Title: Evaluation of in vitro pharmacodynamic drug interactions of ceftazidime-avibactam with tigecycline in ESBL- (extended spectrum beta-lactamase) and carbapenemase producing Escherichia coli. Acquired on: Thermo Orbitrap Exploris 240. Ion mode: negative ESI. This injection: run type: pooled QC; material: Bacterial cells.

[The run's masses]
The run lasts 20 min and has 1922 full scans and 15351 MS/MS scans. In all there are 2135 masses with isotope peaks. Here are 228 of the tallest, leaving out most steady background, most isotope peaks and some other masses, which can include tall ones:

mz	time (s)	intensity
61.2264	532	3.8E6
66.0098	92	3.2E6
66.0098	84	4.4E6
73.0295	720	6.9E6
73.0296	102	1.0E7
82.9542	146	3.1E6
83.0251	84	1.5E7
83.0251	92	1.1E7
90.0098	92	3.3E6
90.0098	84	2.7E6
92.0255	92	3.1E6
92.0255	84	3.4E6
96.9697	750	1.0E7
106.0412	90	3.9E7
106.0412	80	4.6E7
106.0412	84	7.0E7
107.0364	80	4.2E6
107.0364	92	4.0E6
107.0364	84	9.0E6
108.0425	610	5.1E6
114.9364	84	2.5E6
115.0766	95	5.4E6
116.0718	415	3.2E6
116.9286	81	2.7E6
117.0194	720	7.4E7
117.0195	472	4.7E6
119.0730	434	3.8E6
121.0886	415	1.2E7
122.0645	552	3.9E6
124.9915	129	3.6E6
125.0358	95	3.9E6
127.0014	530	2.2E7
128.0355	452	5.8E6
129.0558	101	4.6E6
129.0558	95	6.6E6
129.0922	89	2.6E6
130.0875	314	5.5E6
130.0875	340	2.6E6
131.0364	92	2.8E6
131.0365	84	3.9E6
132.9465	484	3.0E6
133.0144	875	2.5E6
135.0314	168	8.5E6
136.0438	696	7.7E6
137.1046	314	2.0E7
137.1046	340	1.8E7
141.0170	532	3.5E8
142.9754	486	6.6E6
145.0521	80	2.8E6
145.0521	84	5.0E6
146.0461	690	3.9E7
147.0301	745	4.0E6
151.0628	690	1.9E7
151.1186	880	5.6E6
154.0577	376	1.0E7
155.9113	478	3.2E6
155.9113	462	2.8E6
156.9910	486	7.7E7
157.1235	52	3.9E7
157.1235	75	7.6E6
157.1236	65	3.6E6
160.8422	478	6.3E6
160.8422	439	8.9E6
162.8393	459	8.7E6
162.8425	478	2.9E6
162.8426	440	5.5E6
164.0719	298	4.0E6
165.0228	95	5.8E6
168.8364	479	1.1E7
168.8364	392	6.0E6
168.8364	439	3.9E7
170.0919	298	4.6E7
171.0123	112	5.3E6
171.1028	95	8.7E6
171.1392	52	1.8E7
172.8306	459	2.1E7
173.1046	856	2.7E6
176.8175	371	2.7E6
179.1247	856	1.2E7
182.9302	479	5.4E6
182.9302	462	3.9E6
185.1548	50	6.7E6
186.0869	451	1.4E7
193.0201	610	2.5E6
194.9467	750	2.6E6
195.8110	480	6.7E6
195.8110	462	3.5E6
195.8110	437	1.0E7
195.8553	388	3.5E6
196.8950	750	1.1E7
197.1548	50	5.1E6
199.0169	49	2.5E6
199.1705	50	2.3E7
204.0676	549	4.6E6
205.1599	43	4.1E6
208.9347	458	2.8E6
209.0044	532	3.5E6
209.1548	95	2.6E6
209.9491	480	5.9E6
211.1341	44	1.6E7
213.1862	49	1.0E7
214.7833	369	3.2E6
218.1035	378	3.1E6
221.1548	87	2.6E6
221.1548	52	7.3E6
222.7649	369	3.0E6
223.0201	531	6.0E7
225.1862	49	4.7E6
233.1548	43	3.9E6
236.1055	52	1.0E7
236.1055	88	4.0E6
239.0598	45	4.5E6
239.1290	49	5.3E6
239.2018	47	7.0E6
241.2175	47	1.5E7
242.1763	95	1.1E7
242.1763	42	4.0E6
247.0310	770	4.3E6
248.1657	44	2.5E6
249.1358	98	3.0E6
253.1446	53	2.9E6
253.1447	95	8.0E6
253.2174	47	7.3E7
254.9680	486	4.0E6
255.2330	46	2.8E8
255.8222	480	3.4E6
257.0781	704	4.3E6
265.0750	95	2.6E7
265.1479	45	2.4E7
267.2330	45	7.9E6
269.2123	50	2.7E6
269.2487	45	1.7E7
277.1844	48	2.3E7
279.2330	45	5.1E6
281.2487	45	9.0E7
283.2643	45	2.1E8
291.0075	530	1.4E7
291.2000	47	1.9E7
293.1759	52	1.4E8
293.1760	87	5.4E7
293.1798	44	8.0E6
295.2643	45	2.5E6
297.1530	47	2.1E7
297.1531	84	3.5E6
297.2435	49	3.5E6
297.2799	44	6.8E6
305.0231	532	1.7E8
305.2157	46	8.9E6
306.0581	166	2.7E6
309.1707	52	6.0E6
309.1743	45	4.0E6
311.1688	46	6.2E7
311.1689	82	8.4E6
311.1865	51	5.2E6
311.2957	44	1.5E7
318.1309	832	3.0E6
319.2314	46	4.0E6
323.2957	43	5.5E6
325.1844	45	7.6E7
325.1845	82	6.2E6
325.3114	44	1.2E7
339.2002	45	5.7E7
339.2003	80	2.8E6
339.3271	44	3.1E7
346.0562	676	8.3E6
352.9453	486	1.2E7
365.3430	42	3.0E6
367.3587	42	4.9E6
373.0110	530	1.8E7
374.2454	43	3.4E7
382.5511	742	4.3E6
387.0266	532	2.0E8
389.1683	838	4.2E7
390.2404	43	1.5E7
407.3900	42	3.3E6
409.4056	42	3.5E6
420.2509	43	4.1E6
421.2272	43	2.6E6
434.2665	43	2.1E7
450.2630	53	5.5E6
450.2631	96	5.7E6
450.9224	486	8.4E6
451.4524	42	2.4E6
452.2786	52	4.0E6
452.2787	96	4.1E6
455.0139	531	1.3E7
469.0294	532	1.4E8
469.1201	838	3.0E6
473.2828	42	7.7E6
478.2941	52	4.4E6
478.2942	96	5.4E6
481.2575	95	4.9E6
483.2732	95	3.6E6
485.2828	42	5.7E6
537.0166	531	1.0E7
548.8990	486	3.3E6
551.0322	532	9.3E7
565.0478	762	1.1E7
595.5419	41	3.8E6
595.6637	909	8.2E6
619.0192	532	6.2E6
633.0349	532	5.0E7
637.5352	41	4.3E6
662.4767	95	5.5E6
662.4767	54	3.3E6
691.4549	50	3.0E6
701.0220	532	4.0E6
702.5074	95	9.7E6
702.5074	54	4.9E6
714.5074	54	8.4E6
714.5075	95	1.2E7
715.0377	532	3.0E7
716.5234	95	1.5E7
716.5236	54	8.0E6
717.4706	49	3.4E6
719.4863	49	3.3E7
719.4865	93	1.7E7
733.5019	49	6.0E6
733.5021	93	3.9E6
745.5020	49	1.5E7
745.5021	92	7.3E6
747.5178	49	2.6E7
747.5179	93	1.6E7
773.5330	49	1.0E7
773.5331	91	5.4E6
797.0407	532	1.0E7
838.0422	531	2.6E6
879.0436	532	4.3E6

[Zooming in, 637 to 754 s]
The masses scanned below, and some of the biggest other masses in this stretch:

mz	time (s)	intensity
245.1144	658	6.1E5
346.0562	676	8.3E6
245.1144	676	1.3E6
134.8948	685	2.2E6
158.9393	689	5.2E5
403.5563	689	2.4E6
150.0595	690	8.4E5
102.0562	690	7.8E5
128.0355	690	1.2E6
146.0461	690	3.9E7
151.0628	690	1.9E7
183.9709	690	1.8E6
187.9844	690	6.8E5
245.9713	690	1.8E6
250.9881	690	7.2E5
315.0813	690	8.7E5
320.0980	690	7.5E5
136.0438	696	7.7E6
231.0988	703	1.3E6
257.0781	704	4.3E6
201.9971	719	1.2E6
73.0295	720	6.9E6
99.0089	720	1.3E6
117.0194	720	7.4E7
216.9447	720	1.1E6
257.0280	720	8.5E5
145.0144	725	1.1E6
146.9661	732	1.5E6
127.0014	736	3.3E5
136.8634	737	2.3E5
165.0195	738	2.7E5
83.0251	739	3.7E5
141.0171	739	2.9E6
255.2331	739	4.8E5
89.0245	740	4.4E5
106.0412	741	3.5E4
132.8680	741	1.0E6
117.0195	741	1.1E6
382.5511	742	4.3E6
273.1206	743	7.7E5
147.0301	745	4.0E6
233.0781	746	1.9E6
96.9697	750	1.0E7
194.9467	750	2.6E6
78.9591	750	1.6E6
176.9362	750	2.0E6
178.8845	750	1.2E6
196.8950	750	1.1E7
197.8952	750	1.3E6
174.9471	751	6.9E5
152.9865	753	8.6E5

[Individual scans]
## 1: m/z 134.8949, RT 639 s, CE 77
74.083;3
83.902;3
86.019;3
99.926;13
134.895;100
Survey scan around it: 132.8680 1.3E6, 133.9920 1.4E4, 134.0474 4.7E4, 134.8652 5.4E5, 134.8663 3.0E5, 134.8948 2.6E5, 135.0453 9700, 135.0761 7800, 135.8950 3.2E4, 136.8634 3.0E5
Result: Reads as inorganic or metal-containing ion. The spectrum may be mixed.

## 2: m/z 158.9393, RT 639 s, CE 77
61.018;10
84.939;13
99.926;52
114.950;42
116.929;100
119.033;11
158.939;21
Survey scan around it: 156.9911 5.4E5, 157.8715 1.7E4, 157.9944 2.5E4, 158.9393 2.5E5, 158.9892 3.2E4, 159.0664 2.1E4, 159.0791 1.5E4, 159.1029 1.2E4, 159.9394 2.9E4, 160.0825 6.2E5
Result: Reads as inorganic or metal-containing ion.

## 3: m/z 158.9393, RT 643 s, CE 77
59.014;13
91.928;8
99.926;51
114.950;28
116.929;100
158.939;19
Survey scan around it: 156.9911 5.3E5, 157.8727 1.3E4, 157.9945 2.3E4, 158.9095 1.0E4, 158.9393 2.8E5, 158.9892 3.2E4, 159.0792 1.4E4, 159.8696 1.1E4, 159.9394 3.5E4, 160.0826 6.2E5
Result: Reads as inorganic or metal-containing ion.

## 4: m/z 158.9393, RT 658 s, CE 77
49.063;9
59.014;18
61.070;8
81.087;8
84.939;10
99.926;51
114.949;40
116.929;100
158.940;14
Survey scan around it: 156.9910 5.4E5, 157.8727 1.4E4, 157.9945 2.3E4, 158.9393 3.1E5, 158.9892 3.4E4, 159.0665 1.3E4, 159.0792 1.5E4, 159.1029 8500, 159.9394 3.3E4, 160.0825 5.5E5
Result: Reads as inorganic or metal-containing ion.

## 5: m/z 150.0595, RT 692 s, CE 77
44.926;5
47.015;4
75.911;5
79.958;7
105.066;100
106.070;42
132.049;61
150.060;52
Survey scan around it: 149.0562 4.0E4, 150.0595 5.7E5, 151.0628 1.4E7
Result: Mass differences fit H2O to 132.049. No formula scored well. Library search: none.

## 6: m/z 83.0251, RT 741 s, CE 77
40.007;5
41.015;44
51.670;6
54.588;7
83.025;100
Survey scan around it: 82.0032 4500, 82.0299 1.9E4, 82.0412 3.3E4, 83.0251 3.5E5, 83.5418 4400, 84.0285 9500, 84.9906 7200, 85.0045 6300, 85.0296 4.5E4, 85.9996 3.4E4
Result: Ion C3H3N2O-, likely [M-H]- of C3H4N2O; structure open.
Possible structures for C3H4N2O [M-H]- (probability):
- N-cyanoacetamide, CC(=O)NC#N: 0.45
- something else: 0.55

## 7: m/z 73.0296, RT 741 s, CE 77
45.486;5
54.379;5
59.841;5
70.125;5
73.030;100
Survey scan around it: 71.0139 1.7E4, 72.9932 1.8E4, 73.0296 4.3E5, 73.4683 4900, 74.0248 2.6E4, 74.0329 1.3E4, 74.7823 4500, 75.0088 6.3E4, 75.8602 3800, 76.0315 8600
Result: Ion formula probably C3H5O2-. A better scan would help confirm this.

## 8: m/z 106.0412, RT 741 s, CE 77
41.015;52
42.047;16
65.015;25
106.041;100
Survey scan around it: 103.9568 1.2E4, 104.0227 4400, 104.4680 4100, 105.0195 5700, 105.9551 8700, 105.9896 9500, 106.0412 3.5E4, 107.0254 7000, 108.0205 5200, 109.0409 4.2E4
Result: Ion C5H4N3-, likely [M-H]- of C5H5N3; structure open.
Peak assignments:
- m/z 65.015 C3HN2- loss of C2H3N
- m/z 106.041 precursor

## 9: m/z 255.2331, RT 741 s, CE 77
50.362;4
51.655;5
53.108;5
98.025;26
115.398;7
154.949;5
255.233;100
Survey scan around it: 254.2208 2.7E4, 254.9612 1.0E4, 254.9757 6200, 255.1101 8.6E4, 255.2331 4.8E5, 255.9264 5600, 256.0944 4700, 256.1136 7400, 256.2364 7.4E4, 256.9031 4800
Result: Composition C16H31O2-; not identified further. A better scan would help confirm this.

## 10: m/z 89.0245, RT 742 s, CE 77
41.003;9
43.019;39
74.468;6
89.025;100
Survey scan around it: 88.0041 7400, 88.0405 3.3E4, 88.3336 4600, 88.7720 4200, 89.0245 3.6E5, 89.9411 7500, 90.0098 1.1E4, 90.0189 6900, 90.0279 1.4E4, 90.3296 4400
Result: Composition C3H5O3-; not identified further.
Peak assignments:
- m/z 41.003 C2HO- loss of CH4O2
- m/z 43.019 C2H3O- loss of CH2O2
- m/z 89.025 precursor

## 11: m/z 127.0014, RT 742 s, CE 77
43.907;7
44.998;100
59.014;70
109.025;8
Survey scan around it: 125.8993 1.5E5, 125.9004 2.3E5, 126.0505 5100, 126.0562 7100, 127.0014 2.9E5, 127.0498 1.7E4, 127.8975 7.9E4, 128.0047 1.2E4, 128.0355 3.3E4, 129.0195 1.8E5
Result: Likely salt cluster ion: C3H4O4Na-. A better scan would help confirm this.

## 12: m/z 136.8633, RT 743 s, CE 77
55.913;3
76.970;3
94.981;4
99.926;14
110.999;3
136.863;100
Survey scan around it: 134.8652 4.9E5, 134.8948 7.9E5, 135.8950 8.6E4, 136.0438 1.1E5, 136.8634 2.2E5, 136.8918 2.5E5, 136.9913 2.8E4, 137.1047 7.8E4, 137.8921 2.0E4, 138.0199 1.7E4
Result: Reads as inorganic or metal-containing ion. A better scan would help confirm this. The spectrum may be mixed.

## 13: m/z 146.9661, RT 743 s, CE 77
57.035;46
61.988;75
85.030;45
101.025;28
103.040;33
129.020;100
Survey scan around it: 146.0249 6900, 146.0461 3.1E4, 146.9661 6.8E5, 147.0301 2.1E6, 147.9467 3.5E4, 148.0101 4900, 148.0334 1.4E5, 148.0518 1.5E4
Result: No formula scored well. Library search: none. The spectrum may be mixed.

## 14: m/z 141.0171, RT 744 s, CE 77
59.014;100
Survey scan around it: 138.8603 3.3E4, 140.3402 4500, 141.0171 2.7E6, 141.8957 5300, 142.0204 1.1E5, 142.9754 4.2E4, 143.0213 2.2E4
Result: Ion formula probably C4H6NaO4-. Another ion of the same compound would help confirm this.
Peak assignments:
- m/z 59.014 C2H3O2- loss of C2H3NaO2

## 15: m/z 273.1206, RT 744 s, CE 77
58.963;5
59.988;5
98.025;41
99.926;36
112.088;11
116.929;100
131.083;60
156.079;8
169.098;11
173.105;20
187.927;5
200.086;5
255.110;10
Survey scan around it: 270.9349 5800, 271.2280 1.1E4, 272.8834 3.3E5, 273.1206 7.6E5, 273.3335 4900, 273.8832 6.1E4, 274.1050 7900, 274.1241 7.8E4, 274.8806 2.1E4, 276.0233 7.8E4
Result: Ion C10H17N4O5-, likely [M-H]- of C10H18N4O5; structure open.
Peak assignments:
- m/z 98.025 C4H4NO2-
- m/z 112.088 C5H10N3-
- m/z 131.083 C5H11N2O2-
- m/z 169.098 C8H13N2O2-
- m/z 173.105 C6H13N4O2-
- m/z 255.110 C10H15N4O4- loss of H2O
Possible structures for C10H18N4O5 [M-H]- (probability):
- 5-carbamimidamido-2-(3-carboxypropanoylamino)pentanoic acid, NC(N)=NCCCC(NC(=O)CCC(=O)O)C(=O)O: 0.37
- something else: 0.63

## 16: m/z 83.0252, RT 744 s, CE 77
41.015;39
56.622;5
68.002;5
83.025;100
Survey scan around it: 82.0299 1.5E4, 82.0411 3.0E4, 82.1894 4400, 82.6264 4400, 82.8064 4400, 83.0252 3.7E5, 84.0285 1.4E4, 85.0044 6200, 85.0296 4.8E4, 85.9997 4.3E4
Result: Ion C3H3N2O-, likely [M-H]- of C3H4N2O; structure open.
Peak assignments:
- m/z 68.002 C2N2O-•
- m/z 83.025 precursor
Possible structures for C3H4N2O [M-H]- (probability):
- N-cyanoacetamide, CC(=O)NC#N: 0.43
- something else: 0.57

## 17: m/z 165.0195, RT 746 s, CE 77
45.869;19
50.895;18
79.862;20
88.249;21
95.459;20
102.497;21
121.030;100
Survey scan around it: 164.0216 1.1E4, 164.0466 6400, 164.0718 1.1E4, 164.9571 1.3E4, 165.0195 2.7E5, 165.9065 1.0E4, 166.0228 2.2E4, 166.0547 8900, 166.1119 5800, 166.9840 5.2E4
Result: Composition C8H5O4-; not identified further. A better scan would help confirm this. Much of the strong signal is not assigned to this ion.

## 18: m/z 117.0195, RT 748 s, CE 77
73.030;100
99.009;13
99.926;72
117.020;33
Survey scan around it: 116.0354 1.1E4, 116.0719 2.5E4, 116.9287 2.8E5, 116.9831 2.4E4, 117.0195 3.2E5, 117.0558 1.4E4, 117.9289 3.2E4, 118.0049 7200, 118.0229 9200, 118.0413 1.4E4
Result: [M-H]- of C4H6O4; best candidate, uncertain: Succinic acid, O=C(O)CCC(=O)O. The spectrum may be mixed.
Peak assignments:
- m/z 73.030 C3H5O2- loss of CO2
- m/z 99.009 C4H3O3- loss of H2O
- m/z 117.020 precursor
Possible structures for C4H6O4 [M-H]- (probability):
- Succinic acid, O=C(O)CCC(=O)O: 0.60
- something else: 0.40

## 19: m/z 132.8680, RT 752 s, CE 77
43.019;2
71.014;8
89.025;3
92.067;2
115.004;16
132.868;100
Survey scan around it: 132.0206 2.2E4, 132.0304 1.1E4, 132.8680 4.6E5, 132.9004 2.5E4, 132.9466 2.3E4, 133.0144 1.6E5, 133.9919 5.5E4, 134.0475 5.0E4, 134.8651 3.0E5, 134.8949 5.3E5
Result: No formula scored well. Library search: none.

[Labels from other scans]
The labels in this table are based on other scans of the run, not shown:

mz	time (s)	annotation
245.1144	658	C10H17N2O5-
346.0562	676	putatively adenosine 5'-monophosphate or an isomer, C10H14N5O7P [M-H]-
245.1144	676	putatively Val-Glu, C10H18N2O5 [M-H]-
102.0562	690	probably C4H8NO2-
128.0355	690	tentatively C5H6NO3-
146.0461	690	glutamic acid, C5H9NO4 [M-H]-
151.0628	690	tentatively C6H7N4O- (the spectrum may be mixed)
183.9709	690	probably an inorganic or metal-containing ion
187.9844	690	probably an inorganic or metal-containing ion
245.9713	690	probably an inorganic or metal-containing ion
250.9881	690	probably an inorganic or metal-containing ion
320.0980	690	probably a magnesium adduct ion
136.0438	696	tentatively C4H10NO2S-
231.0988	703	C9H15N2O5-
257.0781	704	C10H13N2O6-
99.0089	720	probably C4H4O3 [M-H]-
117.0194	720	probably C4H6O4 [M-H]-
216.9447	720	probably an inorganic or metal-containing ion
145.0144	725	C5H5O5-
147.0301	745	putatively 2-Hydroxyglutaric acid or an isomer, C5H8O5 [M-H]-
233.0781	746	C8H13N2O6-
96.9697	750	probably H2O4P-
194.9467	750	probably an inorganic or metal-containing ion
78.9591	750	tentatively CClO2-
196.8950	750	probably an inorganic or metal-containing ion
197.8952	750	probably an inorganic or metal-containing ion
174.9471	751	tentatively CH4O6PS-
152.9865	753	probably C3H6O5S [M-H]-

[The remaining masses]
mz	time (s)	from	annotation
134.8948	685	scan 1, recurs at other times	probably an inorganic or metal-containing ion (perhaps background, or a peak's tail)
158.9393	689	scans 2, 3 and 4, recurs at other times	probably an inorganic or metal-containing ion (perhaps background, or a peak's tail)
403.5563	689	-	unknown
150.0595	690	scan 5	unknown
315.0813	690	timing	probably [2M+Na-2H]- of the molecule that gives 146.0461 (glutamic acid)
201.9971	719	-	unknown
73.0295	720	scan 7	tentatively C3H5O2-
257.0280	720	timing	probably [2M+Na-2H]- of the molecule that gives 117.0194 (C4H6O4)
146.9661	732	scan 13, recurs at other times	unknown (perhaps background, or a peak's tail)
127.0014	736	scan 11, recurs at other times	probably a salt cluster ion (perhaps background, or a peak's tail)
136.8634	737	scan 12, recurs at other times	probably an inorganic or metal-containing ion (perhaps background, or a peak's tail)
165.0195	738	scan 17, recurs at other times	probably C8H5O4- (the spectrum may be mixed) (perhaps background, or a peak's tail)
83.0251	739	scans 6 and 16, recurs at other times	probably C3H4N2O [M-H]- (perhaps background, or a peak's tail)
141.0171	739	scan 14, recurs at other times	tentatively C4H6NaO4- (perhaps background, or a peak's tail)
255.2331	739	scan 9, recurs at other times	probably C16H31O2- (perhaps background, or a peak's tail)
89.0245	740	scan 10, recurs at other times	C3H5O3- (perhaps background, or a peak's tail)
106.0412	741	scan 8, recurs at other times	probably C5H5N3 [M-H]- (perhaps background, or a peak's tail)
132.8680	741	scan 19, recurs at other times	unknown (perhaps background, or a peak's tail)
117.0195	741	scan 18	tentatively Succinic acid, C4H6O4 [M-H]- (the spectrum may be mixed)
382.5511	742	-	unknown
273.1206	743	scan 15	probably C10H18N4O5 [M-H]-
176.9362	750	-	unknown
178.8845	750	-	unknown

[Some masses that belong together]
- At 690 s, 2 masses probably come from one molecule, glutamic acid (C5H9NO4): 146.0461 [M-H]- and 315.0813 [2M+Na-2H]-.
- At 720 s, 2 masses probably come from one molecule, C4H6O4: 117.0194 [M-H]- and 257.0280 [2M+Na-2H]-.